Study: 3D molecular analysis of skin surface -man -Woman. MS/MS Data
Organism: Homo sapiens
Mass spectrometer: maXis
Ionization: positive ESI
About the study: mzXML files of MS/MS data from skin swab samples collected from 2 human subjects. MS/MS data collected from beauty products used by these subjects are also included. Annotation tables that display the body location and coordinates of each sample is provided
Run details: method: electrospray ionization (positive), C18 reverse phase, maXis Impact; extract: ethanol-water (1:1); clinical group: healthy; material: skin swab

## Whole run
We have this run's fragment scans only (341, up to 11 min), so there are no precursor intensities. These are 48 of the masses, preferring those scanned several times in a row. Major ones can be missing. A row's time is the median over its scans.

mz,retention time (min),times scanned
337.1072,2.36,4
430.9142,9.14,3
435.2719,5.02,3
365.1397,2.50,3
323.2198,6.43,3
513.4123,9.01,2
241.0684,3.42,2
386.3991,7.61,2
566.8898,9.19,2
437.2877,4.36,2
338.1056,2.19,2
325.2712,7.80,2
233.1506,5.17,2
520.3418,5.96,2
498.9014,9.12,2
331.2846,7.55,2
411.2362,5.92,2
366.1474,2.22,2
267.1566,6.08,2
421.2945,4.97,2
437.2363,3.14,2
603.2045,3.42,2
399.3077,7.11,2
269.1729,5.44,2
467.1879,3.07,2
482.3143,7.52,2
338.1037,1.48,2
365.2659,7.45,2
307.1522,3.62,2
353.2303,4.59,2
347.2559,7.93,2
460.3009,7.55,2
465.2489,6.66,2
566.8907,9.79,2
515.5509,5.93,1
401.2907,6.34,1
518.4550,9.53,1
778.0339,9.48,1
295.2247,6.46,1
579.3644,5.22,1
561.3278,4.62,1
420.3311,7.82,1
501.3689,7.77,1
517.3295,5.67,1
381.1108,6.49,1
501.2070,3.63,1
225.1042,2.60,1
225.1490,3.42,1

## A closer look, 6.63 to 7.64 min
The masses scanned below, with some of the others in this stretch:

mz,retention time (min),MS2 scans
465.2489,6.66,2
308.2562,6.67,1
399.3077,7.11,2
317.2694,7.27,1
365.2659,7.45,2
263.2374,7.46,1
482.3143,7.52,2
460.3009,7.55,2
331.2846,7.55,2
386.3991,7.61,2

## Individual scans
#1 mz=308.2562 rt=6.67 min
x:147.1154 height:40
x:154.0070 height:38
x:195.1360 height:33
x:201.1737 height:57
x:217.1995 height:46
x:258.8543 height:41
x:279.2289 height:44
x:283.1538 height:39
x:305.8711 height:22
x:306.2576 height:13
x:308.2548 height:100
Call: Best ion formula, uncertain: C17H35NNaO2+. This ion alone may not settle the call.

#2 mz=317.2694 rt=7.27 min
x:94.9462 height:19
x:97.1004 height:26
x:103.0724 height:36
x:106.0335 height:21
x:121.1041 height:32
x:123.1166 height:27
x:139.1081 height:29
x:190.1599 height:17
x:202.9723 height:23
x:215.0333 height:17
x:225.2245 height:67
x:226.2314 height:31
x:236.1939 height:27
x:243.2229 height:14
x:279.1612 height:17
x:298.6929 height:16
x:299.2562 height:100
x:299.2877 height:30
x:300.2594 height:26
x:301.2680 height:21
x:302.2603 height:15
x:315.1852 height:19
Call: Tentatively the lipid MG 15:0 (C18H36O4, [M+H]+). Some main peaks are unassigned, so the spectrum may be mixed.

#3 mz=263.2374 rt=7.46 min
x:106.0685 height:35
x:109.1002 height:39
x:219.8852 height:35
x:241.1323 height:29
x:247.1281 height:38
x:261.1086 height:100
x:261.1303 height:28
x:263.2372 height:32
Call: Best ion formula, uncertain: C18H31O+. This scan alone may not settle the call. Some main peaks are unassigned, so the spectrum may be mixed.

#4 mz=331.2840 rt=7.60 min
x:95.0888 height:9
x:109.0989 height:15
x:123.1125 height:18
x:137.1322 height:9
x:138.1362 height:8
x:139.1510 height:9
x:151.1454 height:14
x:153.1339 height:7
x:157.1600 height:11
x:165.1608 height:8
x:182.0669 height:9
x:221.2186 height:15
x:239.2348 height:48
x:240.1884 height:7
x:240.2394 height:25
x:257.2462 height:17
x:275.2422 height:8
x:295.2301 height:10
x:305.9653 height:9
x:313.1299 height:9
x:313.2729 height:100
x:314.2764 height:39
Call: Tentatively the lipid MG 16:0 (C19H38O4, [M+H]+). Estimated probability 0.58.
Peak assignments:
- 137.1322 C10H17+
- 157.1600 C10H21O+ loss of C9H18O3
- 239.2348 C16H31O+ loss of C3H8O3
- 257.2462 C16H33O2+ loss of C3H6O2
- 313.2729 C19H37O3+ loss of H2O

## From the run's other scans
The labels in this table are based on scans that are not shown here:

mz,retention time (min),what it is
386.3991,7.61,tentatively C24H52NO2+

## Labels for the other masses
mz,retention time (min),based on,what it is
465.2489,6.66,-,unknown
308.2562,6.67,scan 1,tentatively C17H35NNaO2+
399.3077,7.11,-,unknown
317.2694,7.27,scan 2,"tentatively MG 15:0, C18H36O4 [M+H]+ (the spectrum may be mixed)"
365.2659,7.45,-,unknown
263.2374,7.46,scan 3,tentatively C18H31O+ (the spectrum may be mixed)
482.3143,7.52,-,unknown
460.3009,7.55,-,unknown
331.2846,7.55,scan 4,"tentatively MG 16:0, C19H38O4 [M+H]+"